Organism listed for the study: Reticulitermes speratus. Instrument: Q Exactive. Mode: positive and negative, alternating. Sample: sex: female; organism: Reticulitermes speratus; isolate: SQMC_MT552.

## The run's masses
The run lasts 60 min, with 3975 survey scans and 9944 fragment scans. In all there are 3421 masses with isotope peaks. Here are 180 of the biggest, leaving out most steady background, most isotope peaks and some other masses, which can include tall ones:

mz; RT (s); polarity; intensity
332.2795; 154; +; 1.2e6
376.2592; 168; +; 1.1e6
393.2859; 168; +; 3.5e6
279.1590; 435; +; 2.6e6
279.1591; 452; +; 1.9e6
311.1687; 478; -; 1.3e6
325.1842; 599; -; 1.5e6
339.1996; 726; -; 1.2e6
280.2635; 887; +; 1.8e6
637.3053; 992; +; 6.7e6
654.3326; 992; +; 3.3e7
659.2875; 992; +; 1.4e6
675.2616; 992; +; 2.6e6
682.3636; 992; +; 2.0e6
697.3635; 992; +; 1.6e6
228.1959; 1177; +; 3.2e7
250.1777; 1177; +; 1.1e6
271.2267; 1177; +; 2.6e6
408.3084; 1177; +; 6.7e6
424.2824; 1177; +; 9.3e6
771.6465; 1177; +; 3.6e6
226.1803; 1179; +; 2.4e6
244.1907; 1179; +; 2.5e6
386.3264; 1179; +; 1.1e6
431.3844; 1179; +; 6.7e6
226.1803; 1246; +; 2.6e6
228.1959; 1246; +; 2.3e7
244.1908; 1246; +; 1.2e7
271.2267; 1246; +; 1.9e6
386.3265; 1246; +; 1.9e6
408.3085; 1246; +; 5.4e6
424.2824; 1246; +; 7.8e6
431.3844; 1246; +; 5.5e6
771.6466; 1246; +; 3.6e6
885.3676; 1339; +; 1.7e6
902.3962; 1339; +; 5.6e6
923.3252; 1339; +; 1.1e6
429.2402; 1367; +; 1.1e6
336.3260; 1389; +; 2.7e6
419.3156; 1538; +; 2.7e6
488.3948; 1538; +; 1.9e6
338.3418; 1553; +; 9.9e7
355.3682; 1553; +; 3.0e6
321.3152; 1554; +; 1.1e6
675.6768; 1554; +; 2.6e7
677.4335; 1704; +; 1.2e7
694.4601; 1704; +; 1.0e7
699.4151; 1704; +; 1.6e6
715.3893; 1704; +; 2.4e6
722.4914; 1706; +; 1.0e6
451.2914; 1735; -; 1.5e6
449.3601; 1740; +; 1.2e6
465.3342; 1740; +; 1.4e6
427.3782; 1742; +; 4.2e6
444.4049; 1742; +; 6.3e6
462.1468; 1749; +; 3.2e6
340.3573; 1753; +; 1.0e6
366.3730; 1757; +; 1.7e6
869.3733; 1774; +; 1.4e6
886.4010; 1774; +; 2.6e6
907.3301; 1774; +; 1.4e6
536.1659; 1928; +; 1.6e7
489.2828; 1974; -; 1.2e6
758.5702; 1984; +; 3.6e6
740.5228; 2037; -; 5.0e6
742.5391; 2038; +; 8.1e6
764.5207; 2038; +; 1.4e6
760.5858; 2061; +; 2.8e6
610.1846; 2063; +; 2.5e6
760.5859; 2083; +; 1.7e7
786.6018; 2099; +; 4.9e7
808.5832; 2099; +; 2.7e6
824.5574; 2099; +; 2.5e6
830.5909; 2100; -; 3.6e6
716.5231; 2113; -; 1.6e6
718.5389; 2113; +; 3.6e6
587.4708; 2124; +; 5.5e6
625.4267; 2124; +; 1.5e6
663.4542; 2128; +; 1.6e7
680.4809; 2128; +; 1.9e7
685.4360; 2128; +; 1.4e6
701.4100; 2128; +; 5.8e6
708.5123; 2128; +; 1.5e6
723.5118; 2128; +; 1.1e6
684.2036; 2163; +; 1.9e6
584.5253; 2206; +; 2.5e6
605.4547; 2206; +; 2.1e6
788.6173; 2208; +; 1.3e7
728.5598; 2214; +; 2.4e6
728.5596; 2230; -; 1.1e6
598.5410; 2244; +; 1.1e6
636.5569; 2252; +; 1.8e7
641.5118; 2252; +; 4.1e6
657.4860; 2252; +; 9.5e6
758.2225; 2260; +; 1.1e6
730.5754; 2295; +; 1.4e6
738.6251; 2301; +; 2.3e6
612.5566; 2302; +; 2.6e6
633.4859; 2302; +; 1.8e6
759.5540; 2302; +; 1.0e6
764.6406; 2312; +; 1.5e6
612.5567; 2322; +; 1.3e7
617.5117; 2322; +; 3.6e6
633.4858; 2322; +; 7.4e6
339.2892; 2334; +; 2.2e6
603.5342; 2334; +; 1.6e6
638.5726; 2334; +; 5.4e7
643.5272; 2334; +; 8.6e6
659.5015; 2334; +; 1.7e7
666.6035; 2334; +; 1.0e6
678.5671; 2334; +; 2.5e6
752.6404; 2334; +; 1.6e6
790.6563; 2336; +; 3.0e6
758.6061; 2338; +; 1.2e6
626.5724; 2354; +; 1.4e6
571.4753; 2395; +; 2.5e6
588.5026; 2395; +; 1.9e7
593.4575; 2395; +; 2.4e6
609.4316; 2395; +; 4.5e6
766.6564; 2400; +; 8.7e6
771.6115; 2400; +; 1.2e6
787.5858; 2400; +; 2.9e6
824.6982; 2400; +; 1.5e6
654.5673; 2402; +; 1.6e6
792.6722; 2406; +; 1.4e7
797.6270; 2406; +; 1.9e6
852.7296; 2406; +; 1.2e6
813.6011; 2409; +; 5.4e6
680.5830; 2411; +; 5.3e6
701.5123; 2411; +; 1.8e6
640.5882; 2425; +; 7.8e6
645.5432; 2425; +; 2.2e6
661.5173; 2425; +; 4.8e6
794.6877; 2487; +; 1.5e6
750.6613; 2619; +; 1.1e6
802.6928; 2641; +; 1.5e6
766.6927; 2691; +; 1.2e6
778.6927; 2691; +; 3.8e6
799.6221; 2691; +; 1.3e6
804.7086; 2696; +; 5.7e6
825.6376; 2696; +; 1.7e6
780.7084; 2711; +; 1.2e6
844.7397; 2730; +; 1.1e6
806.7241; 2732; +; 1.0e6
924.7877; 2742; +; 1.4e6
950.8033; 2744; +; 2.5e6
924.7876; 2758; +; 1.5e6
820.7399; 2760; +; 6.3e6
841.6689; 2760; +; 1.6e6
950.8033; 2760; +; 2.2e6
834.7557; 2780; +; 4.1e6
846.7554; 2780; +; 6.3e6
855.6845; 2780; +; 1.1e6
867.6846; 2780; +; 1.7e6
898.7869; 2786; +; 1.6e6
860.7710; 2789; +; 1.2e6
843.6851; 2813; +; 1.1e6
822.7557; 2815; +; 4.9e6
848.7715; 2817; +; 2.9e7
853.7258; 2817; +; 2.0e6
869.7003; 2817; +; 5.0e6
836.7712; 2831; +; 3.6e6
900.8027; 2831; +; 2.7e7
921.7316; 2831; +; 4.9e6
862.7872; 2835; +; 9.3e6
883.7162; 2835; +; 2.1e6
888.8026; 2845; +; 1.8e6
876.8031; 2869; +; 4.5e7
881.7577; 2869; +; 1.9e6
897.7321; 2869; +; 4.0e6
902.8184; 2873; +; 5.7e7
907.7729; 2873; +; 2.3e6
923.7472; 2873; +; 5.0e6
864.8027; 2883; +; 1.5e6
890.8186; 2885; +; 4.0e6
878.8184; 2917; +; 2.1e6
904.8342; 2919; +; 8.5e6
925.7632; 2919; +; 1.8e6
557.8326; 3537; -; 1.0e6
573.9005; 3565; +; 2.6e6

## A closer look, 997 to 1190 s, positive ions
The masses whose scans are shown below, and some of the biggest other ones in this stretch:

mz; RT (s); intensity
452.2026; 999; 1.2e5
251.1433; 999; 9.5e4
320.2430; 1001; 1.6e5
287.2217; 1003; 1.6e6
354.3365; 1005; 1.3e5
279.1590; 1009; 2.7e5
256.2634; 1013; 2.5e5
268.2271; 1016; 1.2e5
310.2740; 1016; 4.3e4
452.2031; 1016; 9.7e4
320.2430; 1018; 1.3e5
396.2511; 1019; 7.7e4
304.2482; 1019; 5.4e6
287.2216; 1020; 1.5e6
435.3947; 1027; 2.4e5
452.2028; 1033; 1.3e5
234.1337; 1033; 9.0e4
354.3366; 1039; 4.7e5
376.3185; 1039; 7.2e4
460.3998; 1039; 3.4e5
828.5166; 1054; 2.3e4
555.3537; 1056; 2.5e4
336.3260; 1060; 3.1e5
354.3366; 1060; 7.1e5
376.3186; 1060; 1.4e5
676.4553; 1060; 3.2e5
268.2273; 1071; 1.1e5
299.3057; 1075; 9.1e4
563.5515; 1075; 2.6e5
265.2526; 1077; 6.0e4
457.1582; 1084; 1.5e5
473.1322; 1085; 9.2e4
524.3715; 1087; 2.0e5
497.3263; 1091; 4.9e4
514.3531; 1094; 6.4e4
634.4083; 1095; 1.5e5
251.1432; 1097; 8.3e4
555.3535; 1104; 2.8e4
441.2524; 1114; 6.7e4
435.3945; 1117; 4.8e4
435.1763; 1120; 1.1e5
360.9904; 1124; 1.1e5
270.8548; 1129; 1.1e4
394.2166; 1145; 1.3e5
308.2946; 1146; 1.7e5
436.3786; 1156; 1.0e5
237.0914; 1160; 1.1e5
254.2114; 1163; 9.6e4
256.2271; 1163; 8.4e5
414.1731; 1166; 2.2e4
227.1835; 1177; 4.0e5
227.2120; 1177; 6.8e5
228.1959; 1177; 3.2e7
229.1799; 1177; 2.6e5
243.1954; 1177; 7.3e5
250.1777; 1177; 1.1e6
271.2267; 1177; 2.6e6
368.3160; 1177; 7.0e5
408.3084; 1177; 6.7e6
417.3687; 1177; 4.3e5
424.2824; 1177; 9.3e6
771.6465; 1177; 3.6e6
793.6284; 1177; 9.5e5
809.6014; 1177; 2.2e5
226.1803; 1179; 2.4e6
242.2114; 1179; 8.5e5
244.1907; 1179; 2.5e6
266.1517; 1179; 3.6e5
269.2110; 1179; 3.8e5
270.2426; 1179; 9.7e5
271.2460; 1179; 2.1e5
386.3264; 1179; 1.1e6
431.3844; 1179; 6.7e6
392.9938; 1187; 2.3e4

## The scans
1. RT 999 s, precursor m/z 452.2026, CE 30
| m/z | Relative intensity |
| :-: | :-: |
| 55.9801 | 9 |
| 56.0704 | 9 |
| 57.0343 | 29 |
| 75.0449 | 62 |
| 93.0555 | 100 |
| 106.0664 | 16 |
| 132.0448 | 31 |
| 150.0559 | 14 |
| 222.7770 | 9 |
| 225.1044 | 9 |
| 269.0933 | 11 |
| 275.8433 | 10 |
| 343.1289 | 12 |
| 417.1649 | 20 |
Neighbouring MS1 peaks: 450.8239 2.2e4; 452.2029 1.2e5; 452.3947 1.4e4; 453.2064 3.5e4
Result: Ion C21H30N3O8+, likely [M+NH4]+ of C21H26N2O8; structure open. Confidence 0.94.
Possible structures for C21H26N2O8 [M+NH4]+ (probability):
- O=C(Nc1ccc(Cc2ccc(NC(=O)OCC(O)CO)cc2)cc1)OCC(O)CO (in silico), p=0.21
- O=C(Nc1ccc(Cc2ccc(NC(=O)OC(CO)CO)cc2)cc1)OC(CO)CO, p=0.06
- something else, p=0.73
Annotated peaks:
- 57.0343 C3H5O+
- 75.0449 C3H7O2+
- 93.0555 C3H9O3+
- 132.0448 C8H6NO+
- 150.0559 C8H8NO2+
- 343.1289 C18H19N2O5+

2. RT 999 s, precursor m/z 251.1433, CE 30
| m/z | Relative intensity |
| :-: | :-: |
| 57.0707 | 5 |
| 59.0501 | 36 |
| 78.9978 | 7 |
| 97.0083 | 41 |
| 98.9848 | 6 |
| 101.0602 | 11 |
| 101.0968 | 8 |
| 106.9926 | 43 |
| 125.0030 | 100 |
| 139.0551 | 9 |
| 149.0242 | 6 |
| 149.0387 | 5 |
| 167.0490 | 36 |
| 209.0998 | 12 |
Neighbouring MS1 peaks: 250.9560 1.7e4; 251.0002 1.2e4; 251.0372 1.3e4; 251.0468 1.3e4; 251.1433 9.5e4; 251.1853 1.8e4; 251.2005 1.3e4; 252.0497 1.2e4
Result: No formula scored well. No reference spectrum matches.

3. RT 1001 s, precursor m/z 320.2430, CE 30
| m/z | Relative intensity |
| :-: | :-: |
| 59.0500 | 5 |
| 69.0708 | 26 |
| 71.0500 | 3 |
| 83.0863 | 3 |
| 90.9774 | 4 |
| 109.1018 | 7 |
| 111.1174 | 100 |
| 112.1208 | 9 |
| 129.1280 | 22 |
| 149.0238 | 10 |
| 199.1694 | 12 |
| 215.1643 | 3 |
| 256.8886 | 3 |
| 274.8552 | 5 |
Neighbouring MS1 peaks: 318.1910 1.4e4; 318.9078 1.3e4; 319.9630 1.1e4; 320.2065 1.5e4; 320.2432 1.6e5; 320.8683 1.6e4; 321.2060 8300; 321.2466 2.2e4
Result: Ion C16H34NO5+, likely [M+NH4]+ of C16H30O5; structure open. Confidence 0.95.
Annotated peaks:
- 59.0500 C3H7O+
- 69.0708 C5H9+
- 109.1018 C8H13+
- 111.1174 C8H15+
- 129.1280 C8H17O+
- 199.1694 C12H23O2+

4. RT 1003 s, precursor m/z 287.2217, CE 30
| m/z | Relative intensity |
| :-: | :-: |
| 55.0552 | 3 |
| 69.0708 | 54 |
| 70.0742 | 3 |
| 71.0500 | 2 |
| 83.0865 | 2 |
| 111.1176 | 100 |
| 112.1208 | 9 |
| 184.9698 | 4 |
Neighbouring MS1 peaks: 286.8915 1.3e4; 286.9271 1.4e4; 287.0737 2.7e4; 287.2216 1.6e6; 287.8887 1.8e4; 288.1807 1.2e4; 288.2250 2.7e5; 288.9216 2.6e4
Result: Neutral formula C16H30O4 ([M+H]+); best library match 2,2,4-Trimethyl-1,3-pentadienol diisobutyrate, SMILES CC(C)C(=O)OCC(C)(C)C(OC(=O)C(C)C)C(C)C. Stereochemistry is not determined.
Annotated peaks:
- 55.0552 C4H7+
- 69.0708 C5H9+
- 71.0500 C4H7O+ from *C(=O)C(C)C
- 111.1176 C8H15+

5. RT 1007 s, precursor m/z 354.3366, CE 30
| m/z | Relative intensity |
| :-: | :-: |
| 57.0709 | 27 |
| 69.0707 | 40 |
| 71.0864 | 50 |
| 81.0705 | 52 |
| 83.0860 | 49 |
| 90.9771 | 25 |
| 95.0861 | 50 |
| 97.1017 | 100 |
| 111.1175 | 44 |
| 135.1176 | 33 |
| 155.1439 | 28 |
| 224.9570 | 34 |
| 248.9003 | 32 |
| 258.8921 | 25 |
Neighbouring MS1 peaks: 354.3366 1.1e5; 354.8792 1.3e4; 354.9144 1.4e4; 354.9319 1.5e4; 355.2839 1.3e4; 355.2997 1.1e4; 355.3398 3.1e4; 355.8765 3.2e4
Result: Composition C22H44NO2+; not identified further. Confidence 0.92.
Annotated peaks:
- 57.0709 C4H9+
- 69.0707 C5H9+
- 71.0864 C5H11+
- 81.0705 C6H9+
- 83.0860 C6H11+
- 95.0861 C7H11+
- 97.1017 C7H13+
- 111.1175 C8H15+
- 135.1176 C10H15+
- 155.1439 C10H19O+

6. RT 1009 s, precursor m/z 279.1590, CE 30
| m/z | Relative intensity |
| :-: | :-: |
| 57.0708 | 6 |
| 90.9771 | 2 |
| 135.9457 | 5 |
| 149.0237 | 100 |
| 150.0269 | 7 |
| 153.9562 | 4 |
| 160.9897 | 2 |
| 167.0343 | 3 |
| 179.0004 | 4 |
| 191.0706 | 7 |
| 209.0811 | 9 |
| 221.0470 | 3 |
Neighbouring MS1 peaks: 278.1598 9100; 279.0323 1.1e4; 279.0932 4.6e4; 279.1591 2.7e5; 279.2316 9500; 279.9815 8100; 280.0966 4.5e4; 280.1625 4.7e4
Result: Ion C16H23O4+, likely [M+H]+ of C16H22O4; structure open. Confidence 1.00.
Annotated peaks:
- 57.0708 C4H9+
- 149.0237 C8H5O3+
- 191.0706 C11H11O3+ (loss of C5H12O)
- 209.0811 C11H13O4+ (loss of C5H10)

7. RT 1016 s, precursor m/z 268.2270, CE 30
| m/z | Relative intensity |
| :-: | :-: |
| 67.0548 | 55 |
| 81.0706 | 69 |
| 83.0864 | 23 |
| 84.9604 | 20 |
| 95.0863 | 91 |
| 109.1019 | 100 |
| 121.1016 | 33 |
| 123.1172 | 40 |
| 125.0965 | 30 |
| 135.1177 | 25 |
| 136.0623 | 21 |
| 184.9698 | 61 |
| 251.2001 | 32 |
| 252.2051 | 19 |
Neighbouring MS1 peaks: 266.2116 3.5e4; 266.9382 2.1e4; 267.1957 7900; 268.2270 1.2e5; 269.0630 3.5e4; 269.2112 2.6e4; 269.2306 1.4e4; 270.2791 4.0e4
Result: Composition C16H30NO2+; not identified further. Confidence 0.99.
Annotated peaks:
- 67.0548 C5H7+
- 81.0706 C6H9+
- 83.0864 C6H11+
- 95.0863 C7H11+
- 109.1019 C8H13+
- 121.1016 C9H13+
- 123.1172 C9H15+
- 125.0965 C8H13O+
- 135.1177 C10H15+

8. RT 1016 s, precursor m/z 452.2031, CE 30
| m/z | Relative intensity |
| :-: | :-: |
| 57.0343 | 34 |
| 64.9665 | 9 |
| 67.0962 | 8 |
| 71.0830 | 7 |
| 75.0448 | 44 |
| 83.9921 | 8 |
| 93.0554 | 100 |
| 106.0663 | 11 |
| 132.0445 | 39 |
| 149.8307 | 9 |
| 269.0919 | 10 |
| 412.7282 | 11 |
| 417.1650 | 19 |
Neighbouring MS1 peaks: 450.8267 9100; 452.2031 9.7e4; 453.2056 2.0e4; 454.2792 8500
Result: Ion C21H30N3O8+, likely [M+NH4]+ of C21H26N2O8; structure open. Confidence 0.92. Likely class: Benzene and substituted derivatives.
Possible structures for C21H26N2O8 [M+NH4]+ (probability):
- O=C(Nc1ccc(Cc2ccc(NC(=O)OCC(O)CO)cc2)cc1)OCC(O)CO (in silico), p=0.21
- O=C(Nc1ccc(Cc2ccc(NC(=O)OC(CO)CO)cc2)cc1)OC(CO)CO, p=0.06
- something else, p=0.73
Annotated peaks:
- 57.0343 C3H5O+
- 75.0448 C3H7O2+
- 93.0554 C3H9O3+
- 106.0663 C7H8N+
- 132.0445 C8H6NO+

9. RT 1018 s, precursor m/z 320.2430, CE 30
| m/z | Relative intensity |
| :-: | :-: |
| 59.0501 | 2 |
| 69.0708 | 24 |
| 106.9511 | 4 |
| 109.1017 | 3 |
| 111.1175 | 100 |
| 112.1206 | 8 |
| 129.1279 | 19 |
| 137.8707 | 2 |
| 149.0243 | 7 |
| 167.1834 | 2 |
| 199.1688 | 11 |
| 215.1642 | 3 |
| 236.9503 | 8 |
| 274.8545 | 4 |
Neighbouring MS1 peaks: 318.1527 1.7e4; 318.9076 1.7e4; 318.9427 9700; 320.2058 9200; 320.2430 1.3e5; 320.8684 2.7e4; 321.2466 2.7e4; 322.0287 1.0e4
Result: Ion C16H34NO5+, likely [M+NH4]+ of C16H30O5; structure open. Confidence 0.95.
Annotated peaks:
- 69.0708 C5H9+
- 111.1175 C8H15+
- 129.1279 C8H17O+

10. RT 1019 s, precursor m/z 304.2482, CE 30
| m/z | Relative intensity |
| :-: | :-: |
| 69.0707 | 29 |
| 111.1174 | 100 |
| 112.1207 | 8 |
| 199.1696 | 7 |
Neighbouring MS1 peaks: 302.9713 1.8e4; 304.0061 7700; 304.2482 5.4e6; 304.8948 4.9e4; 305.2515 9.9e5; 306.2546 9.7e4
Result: Likely 2,2,4-Trimethyl-1,3-pentadienol diisobutyrate, CC(C)C(=O)OCC(C)(C)C(OC(=O)C(C)C)C(C)C (C16H30O4, [M+NH4]+). Confidence 0.87.
Possible structures for C16H30O4 [M+NH4]+ (probability):
- 2,2,4-Trimethyl-1,3-pentadienol diisobutyrate, CC(C)C(=O)OCC(C)(C)C(OC(=O)C(C)C)C(C)C, p=0.87
- (3-butanoyloxy-2,2,4-trimethylpentyl) butanoate, CCCC(=O)OCC(C)(C)C(OC(=O)CCC)C(C)C, p=0.04
- something else, p=0.09
Annotated peaks:
- 69.0707 C5H9+
- 111.1174 C8H15+
- 199.1696 C12H23O2+

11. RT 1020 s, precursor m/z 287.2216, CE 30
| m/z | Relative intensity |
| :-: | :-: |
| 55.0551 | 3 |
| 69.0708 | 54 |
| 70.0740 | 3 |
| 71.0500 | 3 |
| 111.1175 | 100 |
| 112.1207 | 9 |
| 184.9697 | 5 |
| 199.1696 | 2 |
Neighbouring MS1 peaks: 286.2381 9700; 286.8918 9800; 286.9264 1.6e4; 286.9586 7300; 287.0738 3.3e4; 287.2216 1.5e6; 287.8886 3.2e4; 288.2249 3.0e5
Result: C16H30O4, seen as [M+H]+. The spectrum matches 2,2,4-Trimethyl-1,3-pentadienol diisobutyrate, CC(C)C(=O)OCC(C)(C)C(OC(=O)C(C)C)C(C)C (MSI level 2).
Annotated peaks:
- 55.0551 C4H7+
- 69.0708 C5H9+
- 71.0500 C4H7O+ from *C(=O)C(C)C
- 111.1175 C8H15+

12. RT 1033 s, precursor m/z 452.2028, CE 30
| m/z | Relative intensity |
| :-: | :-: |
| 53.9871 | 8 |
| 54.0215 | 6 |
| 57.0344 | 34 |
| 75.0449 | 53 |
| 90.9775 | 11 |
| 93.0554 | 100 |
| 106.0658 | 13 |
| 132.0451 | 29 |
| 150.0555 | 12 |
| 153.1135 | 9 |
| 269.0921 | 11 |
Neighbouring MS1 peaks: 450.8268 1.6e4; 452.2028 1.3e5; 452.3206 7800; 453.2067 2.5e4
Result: Ion C21H30N3O8+, likely [M+NH4]+ of C21H26N2O8; structure open. Confidence 0.93.
Possible structures for C21H26N2O8 [M+NH4]+ (probability):
- O=C(Nc1ccc(Cc2ccc(NC(=O)OCC(O)CO)cc2)cc1)OCC(O)CO (in silico), p=0.21
- O=C(Nc1ccc(Cc2ccc(NC(=O)OC(CO)CO)cc2)cc1)OC(CO)CO, p=0.06
- something else, p=0.73
Annotated peaks:
- 57.0344 C3H5O+
- 75.0449 C3H7O2+
- 93.0554 C3H9O3+
- 106.0658 C7H8N+
- 132.0451 C8H6NO+
- 150.0555 C8H8NO2+

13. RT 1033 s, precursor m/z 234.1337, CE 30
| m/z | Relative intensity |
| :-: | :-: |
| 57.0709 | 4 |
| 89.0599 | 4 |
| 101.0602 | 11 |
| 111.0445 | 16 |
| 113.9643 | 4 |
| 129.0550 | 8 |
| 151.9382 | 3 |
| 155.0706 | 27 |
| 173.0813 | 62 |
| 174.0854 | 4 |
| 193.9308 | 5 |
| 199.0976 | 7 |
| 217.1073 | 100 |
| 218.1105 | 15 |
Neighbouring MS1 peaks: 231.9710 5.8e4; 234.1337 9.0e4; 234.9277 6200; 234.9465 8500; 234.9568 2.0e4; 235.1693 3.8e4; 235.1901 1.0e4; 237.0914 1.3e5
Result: Composition C10H20NO5+; not identified further. Confidence 1.00.
Annotated peaks:
- 57.0709 C4H9+
- 89.0599 C4H9O2+
- 101.0602 C5H9O2+
- 111.0445 C6H7O2+
- 129.0550 C6H9O3+
- 155.0706 C8H11O3+
- 173.0813 C8H13O4+ (loss of C2H7NO)
- 199.0976 C10H15O4+ (loss of H2O + NH3)
- 217.1073 C10H17O5+ (loss of NH3)

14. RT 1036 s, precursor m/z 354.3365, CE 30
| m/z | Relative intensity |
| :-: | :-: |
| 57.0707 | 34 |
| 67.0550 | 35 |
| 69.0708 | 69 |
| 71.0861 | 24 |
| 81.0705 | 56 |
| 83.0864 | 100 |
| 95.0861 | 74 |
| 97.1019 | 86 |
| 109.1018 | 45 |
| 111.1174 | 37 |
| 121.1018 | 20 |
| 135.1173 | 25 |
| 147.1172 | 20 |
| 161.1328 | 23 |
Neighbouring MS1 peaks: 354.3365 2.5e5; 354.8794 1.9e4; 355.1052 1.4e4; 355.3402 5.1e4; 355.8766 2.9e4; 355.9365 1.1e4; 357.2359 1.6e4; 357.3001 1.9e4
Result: Composition C22H44NO2+; not identified further. Confidence 1.00.
Annotated peaks:
- 57.0707 C4H9+
- 67.0550 C5H7+
- 69.0708 C5H9+
- 71.0861 C5H11+
- 81.0705 C6H9+
- 83.0864 C6H11+
- 95.0861 C7H11+
- 97.1019 C7H13+
- 109.1018 C8H13+
- 111.1174 C8H15+
- 121.1018 C9H13+
- 135.1173 C10H15+
- 147.1172 C11H15+
- 161.1328 C12H17+

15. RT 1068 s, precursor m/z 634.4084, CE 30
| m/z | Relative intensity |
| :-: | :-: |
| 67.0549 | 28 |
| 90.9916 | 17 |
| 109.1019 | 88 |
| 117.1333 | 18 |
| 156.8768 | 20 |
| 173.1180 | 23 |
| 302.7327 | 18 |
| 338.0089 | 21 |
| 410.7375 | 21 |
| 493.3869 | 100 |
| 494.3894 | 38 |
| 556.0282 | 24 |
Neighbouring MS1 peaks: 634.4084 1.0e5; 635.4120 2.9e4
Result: Composition C32H61NO9P+; not identified further. This scan alone may not settle the call.

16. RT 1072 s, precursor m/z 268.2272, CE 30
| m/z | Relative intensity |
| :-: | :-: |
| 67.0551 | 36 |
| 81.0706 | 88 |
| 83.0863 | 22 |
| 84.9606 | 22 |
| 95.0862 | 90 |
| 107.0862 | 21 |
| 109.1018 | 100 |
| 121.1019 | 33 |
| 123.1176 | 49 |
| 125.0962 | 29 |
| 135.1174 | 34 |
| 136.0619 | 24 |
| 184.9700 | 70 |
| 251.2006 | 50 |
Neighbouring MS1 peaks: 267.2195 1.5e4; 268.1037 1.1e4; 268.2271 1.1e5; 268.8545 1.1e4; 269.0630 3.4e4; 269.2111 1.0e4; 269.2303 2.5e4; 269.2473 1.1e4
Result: Composition C16H30NO2+; not identified further. Confidence 0.99.
Annotated peaks:
- 67.0551 C5H7+
- 81.0706 C6H9+
- 83.0863 C6H11+
- 95.0862 C7H11+
- 107.0862 C8H11+
- 109.1018 C8H13+
- 121.1019 C9H13+
- 123.1176 C9H15+
- 125.0962 C8H13O+
- 135.1174 C10H15+
- 251.2006 C16H27O2+ (loss of NH3)

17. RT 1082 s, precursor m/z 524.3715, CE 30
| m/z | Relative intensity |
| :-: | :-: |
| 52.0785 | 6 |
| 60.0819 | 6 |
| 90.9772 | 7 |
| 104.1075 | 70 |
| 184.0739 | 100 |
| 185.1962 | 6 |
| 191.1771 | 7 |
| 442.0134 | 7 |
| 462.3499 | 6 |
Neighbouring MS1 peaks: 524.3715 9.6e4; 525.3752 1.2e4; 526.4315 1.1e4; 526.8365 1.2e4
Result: LPC 18:0, C26H54NO7P, [M+H]+; lysophosphatidylcholine by its class-specific fragments. The spectrum gives chain length, not branching or attachment site.
Annotated peaks:
- 60.0819 C3H10N+
- 104.1075 C5H14NO+
- 184.0739 C5H15NO4P+

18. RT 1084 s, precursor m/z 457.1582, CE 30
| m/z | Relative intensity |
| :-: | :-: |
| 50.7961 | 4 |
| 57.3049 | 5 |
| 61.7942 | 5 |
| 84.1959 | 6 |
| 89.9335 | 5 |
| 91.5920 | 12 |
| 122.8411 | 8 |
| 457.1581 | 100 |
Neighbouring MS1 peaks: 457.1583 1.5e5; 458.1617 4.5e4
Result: Composition C21H26N2NaO8+; not identified further. Another ion of the same compound would help confirm this.

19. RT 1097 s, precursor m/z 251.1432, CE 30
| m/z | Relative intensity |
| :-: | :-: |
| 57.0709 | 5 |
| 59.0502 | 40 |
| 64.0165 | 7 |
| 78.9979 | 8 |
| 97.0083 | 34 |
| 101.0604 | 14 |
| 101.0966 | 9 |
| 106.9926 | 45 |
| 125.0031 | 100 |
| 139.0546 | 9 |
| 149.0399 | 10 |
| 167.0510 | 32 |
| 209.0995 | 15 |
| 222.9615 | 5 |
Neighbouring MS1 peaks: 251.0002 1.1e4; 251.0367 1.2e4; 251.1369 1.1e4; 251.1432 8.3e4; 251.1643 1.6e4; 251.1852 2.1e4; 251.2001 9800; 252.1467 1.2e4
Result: No formula scored well. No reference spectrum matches. The spectrum may be mixed.

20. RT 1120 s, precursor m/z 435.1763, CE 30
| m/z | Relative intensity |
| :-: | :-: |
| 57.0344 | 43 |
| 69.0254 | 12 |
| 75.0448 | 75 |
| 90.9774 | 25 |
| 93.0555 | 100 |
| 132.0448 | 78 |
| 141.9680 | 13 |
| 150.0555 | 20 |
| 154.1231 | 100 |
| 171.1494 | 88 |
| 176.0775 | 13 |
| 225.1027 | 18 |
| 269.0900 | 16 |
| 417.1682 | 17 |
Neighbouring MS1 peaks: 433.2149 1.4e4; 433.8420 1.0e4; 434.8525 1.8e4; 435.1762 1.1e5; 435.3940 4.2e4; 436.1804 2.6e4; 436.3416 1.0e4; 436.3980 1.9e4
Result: Composition C21H27N2O8+; not identified further. Another ion of the same compound would help confirm this. Confidence 0.91.
Annotated peaks:
- 57.0344 C3H5O+
- 75.0448 C3H7O2+
- 93.0555 C3H9O3+
- 132.0448 C8H6NO+
- 150.0555 C8H8NO2+
- 154.1231 C9H16NO+
- 171.1494 C9H19N2O+
- 225.1027 C14H13N2O+
- 269.0900 C12H15NO6+•

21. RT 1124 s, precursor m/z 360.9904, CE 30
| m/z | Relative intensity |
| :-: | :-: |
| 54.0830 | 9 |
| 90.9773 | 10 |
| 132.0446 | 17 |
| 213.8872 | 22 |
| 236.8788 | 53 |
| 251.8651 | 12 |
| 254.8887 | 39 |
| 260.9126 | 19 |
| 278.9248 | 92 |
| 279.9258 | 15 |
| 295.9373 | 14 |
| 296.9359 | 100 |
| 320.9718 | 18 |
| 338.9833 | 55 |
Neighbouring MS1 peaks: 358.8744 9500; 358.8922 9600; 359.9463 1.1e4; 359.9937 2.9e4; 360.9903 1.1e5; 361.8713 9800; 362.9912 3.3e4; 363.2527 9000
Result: Likely inorganic or metal-containing ion. Confidence 0.80.

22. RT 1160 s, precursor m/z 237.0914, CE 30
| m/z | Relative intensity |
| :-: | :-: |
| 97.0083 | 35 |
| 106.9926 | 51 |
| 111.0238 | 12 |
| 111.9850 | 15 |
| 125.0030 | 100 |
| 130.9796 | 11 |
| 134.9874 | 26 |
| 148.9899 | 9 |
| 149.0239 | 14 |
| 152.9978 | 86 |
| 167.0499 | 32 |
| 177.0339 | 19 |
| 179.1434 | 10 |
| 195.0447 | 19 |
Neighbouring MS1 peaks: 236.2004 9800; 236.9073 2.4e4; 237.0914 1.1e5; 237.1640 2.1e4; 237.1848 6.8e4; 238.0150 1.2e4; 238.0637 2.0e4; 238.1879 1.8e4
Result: No formula scored well. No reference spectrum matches. The spectrum may be mixed.

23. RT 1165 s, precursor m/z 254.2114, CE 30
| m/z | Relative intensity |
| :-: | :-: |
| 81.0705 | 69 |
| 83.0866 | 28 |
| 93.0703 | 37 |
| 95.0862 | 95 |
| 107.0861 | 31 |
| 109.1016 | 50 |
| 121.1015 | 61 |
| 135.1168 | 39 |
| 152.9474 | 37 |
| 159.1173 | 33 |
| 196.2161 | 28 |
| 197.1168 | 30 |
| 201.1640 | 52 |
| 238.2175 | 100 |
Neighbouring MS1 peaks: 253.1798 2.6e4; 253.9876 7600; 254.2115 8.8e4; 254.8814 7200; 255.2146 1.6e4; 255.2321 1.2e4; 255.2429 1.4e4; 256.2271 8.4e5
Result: Composition C15H28NO2+; not identified further. Confidence 1.00.
Annotated peaks:
- 81.0705 C6H9+
- 83.0866 C6H11+
- 93.0703 C7H9+
- 95.0862 C7H11+
- 107.0861 C8H11+
- 109.1016 C8H13+
- 121.1015 C9H13+
- 135.1168 C10H15+
- 159.1173 C12H15+
- 201.1640 C15H21+ (loss of 2 H2O + NH3)

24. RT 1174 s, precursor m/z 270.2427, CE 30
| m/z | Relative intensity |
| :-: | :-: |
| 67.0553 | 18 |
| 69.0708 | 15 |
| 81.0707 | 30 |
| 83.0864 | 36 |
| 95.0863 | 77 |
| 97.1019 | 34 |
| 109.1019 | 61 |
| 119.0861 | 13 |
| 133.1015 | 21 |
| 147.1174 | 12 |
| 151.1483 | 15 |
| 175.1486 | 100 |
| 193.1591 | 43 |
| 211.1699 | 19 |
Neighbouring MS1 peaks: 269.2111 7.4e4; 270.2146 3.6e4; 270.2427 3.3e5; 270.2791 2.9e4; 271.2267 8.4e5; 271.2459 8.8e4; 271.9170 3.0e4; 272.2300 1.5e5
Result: Composition C16H32NO2+; not identified further. Confidence 0.90.
Annotated peaks:
- 67.0553 C5H7+
- 69.0708 C5H9+
- 81.0707 C6H9+
- 83.0864 C6H11+
- 95.0863 C7H11+
- 97.1019 C7H13+
- 109.1019 C8H13+
- 119.0861 C9H11+
- 133.1015 C10H13+
- 147.1174 C11H15+
- 151.1483 C11H19+
- 175.1486 C13H19+
- 193.1591 C13H21O+
- 211.1699 C13H23O2+ (loss of C3H9N)

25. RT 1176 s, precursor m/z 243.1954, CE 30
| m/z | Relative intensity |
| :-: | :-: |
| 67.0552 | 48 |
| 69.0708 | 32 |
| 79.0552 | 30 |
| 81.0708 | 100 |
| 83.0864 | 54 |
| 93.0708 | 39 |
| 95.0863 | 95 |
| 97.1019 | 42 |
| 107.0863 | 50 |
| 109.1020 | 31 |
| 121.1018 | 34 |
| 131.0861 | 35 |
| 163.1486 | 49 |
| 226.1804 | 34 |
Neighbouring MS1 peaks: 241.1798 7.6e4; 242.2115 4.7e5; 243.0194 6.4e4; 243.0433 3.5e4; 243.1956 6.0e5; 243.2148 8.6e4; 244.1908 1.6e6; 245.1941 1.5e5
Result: Composition C14H27O3+; not identified further. Confidence 0.99.
Annotated peaks:
- 67.0552 C5H7+
- 69.0708 C5H9+
- 79.0552 C6H7+
- 81.0708 C6H9+
- 83.0864 C6H11+
- 93.0708 C7H9+
- 95.0863 C7H11+
- 97.1019 C7H13+
- 107.0863 C8H11+
- 109.1020 C8H13+
- 121.1018 C9H13+
- 131.0861 C10H11+
- 163.1486 C12H19+

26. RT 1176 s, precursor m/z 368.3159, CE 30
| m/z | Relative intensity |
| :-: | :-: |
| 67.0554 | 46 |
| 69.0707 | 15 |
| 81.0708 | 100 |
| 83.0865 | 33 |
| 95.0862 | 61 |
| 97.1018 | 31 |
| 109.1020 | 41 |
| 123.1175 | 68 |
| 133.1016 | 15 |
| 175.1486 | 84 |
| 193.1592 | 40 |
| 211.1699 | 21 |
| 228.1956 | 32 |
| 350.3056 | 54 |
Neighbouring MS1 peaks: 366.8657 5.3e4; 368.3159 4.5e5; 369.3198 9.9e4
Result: Composition C22H42NO3+; not identified further. Confidence 0.98.
Annotated peaks:
- 67.0554 C5H7+
- 69.0707 C5H9+
- 81.0708 C6H9+
- 83.0865 C6H11+
- 95.0862 C7H11+
- 97.1018 C7H13+
- 109.1020 C8H13+
- 123.1175 C9H15+
- 133.1016 C10H13+
- 175.1486 C13H19+
- 193.1592 C13H21O+
- 211.1699 C13H23O2+
- 228.1956 C13H26NO2+
- 350.3056 C22H40NO2+ (loss of H2O)

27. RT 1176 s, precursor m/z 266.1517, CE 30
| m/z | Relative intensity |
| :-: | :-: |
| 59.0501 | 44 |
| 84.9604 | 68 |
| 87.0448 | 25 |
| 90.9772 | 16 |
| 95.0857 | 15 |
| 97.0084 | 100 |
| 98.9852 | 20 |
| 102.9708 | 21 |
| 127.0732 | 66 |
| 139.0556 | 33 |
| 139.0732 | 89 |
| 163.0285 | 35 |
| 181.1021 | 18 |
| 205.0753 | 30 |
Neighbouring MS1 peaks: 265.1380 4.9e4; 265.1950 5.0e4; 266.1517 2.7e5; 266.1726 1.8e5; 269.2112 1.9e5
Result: Composition C13H25KNO2+; not identified further. Another ion of the same compound would help confirm this. Much of the strong signal is not assigned to this ion.

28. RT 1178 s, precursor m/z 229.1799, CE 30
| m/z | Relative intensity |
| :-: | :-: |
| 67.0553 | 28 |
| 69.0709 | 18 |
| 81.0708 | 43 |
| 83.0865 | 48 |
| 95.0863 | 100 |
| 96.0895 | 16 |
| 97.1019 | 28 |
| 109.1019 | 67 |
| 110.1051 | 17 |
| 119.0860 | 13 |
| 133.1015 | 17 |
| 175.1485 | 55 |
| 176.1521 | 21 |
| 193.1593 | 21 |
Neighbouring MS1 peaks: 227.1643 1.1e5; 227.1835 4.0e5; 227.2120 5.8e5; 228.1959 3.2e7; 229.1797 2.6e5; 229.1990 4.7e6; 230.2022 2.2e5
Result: Ion C13H25O3+, likely [M+H]+ of C13H24O3; structure open. Confidence 0.86. The spectrum may be mixed.
Possible structures for C13H24O3 [M+H]+ (probability):
- 12-keto tridecanoic acid, CC(=O)CCCCCCCCCCC(=O)O, p=0.15
- something else, p=0.85
Annotated peaks:
- 67.0553 C5H7+
- 69.0709 C5H9+
- 81.0708 C6H9+
- 83.0865 C6H11+
- 95.0863 C7H11+
- 97.1019 C7H13+
- 109.1019 C8H13+
- 119.0860 C9H11+
- 133.1015 C10H13+
- 175.1485 C13H19+ (loss of 3 H2O)
- 193.1593 C13H21O+ (loss of 2 H2O)

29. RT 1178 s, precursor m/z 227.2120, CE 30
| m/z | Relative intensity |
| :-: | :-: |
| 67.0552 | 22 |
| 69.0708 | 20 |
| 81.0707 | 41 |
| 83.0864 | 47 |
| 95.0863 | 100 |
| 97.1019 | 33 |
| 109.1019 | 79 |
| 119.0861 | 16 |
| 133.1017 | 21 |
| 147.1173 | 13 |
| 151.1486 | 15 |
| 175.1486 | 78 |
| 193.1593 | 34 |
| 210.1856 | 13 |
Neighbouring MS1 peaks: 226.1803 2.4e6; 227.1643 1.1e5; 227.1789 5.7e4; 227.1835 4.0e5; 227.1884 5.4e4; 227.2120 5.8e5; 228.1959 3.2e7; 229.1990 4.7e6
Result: Composition C13H27N2O+; not identified further. Confidence 0.97.
Annotated peaks:
- 67.0552 C5H7+
- 69.0708 C5H9+
- 81.0707 C6H9+
- 83.0864 C6H11+
- 95.0863 C7H11+
- 97.1019 C7H13+
- 109.1019 C8H13+
- 119.0861 C9H11+
- 151.1486 C11H19+ (loss of C2H8N2O)
- 210.1856 C13H24NO+ (loss of NH3)

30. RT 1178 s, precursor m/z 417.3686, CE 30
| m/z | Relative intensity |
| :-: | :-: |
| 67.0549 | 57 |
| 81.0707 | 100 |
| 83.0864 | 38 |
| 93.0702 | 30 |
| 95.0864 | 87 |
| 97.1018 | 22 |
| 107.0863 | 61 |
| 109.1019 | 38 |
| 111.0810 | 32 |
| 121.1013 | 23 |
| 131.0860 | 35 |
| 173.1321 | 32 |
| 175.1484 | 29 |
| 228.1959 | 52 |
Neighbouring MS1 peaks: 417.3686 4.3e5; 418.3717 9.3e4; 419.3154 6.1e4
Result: No formula scored well. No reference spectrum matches.

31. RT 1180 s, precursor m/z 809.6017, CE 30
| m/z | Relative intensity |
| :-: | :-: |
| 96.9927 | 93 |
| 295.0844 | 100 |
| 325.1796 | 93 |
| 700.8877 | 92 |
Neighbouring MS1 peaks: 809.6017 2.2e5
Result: A weak lead: PS 36:0, C42H82NO10P, [M+NH4]+. Confidence 0.52.
Annotated peaks:
- 96.9927 C4HO3+
- 295.0844 C13H16N2O4P+

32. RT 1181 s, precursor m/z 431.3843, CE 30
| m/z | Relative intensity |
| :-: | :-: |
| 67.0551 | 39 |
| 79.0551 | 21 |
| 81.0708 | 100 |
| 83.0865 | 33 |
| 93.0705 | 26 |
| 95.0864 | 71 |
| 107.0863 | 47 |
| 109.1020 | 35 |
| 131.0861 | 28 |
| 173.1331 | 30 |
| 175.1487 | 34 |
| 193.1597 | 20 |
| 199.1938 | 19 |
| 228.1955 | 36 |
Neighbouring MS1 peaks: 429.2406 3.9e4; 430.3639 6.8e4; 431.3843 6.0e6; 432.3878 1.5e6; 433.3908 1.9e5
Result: No formula scored well. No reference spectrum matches.

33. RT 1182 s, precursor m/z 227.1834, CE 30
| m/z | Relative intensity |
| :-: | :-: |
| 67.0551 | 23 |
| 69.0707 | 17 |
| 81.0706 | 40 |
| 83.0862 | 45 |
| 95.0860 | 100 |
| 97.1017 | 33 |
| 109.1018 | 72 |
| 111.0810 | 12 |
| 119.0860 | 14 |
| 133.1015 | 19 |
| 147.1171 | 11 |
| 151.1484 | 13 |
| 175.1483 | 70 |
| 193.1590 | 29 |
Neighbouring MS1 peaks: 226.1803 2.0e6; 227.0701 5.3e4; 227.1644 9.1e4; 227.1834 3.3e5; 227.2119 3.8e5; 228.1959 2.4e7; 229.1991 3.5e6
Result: Ion formula probably C13H24NO2+. The selected precursor is its M+1 isotope peak. Confidence 0.66. The spectrum may be mixed.

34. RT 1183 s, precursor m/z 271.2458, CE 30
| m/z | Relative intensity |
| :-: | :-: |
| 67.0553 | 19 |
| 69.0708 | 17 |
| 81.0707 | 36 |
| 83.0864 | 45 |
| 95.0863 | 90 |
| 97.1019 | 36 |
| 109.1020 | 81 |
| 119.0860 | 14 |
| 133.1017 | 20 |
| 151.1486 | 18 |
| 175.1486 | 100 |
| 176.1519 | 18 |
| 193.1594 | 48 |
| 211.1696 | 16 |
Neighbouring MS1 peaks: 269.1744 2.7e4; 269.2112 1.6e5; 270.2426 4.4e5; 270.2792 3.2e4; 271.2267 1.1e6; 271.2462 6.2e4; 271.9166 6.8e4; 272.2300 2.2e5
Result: No formula scored well. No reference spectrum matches. The spectrum may be mixed.

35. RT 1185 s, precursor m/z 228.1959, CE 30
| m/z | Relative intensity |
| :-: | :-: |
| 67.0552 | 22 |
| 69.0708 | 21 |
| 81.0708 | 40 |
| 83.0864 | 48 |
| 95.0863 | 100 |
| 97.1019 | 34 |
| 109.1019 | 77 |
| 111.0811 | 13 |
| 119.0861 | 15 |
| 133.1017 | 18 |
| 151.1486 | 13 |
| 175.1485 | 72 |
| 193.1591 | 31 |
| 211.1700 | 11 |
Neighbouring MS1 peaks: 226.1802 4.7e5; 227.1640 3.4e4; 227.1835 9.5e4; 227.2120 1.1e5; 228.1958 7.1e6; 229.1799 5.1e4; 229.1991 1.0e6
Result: Appears at about the same time as scan 27, and together they fit one molecule, C13H25NO2, as [M+K]+ there and [M+H]+ here. That would make the ion C13H26NO2+.
Annotated peaks:
- 67.0552 C5H7+
- 69.0708 C5H9+
- 81.0708 C6H9+
- 83.0864 C6H11+
- 95.0863 C7H11+
- 97.1019 C7H13+
- 109.1019 C8H13+
- 111.0811 C7H11O+
- 119.0861 C9H11+
- 133.1017 C10H13+
- 151.1486 C11H19+ (loss of C2H7NO2)
- 175.1485 C13H19+ (loss of 2 H2O + NH3)
- 193.1591 C13H21O+ (loss of H2O + NH3)
- 211.1700 C13H23O2+ (loss of NH3)

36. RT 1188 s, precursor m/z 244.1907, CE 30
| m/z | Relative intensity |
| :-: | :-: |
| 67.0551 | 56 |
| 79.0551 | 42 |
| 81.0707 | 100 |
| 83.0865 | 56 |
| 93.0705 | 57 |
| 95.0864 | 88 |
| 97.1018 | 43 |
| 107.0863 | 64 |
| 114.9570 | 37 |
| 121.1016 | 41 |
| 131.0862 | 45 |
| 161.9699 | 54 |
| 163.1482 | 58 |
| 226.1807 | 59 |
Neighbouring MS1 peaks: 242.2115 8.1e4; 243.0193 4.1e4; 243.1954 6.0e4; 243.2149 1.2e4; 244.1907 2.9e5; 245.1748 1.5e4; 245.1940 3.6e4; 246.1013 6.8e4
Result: Composition C13H26NO3+; not identified further. Confidence 1.00.
Possible structures for C13H25NO3 [M+H]+ (probability):
- 13-amino-13-oxotridecanoic acid, NC(=O)CCCCCCCCCCCC(=O)O (in silico), p=0.13
- something else, p=0.87
Annotated peaks:
- 67.0551 C5H7+
- 79.0551 C6H7+
- 81.0707 C6H9+
- 83.0865 C6H11+
- 93.0705 C7H9+
- 95.0864 C7H11+
- 97.1018 C7H13+
- 107.0863 C8H11+
- 121.1016 C9H13+
- 131.0862 C10H11+
- 163.1482 C12H19+
- 226.1807 C13H24NO2+ (loss of H2O)

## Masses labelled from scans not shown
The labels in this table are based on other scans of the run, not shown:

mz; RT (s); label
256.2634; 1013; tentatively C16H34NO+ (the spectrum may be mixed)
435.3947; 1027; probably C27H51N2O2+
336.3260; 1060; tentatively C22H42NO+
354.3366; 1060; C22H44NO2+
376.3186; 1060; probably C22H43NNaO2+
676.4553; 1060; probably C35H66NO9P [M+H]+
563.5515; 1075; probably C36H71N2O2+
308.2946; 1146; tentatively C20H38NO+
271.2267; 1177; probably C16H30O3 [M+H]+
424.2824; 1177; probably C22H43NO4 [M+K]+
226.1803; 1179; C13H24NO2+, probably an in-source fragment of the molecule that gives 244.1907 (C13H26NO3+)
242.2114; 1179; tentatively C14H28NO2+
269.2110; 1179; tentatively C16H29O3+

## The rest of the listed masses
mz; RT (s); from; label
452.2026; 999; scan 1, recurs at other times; probably C21H26N2O8 [M+NH4]+ (perhaps background, or a peak's tail)
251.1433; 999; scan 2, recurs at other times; unknown (perhaps background, or a peak's tail)
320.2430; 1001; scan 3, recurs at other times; probably C16H30O5 [M+NH4]+ (perhaps background, or a peak's tail)
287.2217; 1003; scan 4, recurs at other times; putatively 2,2,4-Trimethyl-1,3-pentadienol diisobutyrate, C16H30O4 [M+H]+, usually a lab contaminant (perhaps background, or a peak's tail)
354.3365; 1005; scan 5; C22H44NO2+
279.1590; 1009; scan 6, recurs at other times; probably C16H22O4 [M+H]+ (perhaps background, or a peak's tail)
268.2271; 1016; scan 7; C16H30NO2+
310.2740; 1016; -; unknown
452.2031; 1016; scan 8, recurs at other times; probably C21H26N2O8 [M+NH4]+ (perhaps background, or a peak's tail)
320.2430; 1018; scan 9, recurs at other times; probably C16H30O5 [M+NH4]+ (perhaps background, or a peak's tail)
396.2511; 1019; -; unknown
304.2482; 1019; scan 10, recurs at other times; likely 2,2,4-Trimethyl-1,3-pentadienol diisobutyrate, C16H30O4 [M+NH4]+, usually a lab contaminant (perhaps background, or a peak's tail)
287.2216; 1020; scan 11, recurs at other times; putatively 2,2,4-Trimethyl-1,3-pentadienol diisobutyrate, C16H30O4 [M+H]+, usually a lab contaminant (perhaps background, or a peak's tail)
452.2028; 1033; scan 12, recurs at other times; probably C21H26N2O8 [M+NH4]+ (perhaps background, or a peak's tail)
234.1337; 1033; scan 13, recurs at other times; C10H20NO5+ (perhaps background, or a peak's tail)
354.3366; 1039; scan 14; C22H44NO2+
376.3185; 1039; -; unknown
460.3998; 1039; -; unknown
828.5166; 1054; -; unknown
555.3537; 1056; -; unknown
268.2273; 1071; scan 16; C16H30NO2+
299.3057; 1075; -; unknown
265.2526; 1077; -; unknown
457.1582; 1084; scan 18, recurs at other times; probably C21H26N2NaO8+ (perhaps background, or a peak's tail)
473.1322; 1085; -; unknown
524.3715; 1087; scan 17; LPC 18:0, C26H54NO7P [M+H]+
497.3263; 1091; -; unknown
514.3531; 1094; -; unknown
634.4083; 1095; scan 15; probably C32H61NO9P+
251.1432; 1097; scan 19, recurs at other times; unknown (perhaps background, or a peak's tail)
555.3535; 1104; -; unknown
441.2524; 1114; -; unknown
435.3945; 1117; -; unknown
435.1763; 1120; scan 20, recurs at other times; probably C21H27N2O8+ (perhaps background, or a peak's tail)
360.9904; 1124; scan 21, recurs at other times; probably an inorganic or metal-containing ion (perhaps background, or a peak's tail)
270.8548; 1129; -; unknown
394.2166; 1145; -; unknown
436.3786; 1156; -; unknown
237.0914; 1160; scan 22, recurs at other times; unknown (perhaps background, or a peak's tail)
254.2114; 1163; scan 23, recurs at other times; C15H28NO2+ (perhaps background, or a peak's tail)
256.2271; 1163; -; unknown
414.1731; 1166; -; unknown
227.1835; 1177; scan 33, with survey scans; probably an isotope peak of 226.1803
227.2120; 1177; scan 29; C13H27N2O+
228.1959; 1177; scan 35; C13H26NO2+, which with 250.1777 and 266.1517 fits [M+H]+ of C13H25NO2
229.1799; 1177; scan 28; probably C13H24O3 [M+H]+ (the spectrum may be mixed)
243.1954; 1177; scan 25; C14H27O3+
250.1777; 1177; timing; probably [M+Na]+ of the molecule that gives 228.1959 (C13H25NO2)
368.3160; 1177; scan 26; C22H42NO3+
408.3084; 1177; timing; probably [M+Na]+ of the molecule that gives 424.2824 (C22H43NO4)
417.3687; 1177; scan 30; unknown
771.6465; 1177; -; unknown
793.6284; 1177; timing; probably [2M+Na]+ of the molecule that gives 424.2824 (C22H43NO4)
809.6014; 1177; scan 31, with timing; tentatively PS 36:0, C42H82NO10P [M+NH4]+, though it may just be [2M+K]+ of the molecule that gives 424.2824 (C22H43NO4)
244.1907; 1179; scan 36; C13H26NO3+
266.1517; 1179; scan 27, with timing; probably [M+K]+ of the molecule that gives 228.1959 (C13H25NO2)
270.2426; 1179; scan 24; C16H32NO2+
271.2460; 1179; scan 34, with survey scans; probably an isotope peak of 270.2426
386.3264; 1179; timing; probably [M+H]+ of the molecule that gives 424.2824 (C22H43NO4)
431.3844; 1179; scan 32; unknown
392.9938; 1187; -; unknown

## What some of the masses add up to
- At 1177 s, 4 masses probably come from one molecule, C22H43NO4: 424.2824 [M+K]+, 386.3264 [M+H]+, 408.3084 [M+Na]+ and 793.6284 [2M+Na]+.
- At 1177 s, 3 masses probably come from one molecule, C13H25NO2: 228.1959 [M+H]+, 250.1777 [M+Na]+ and 266.1517 [M+K]+.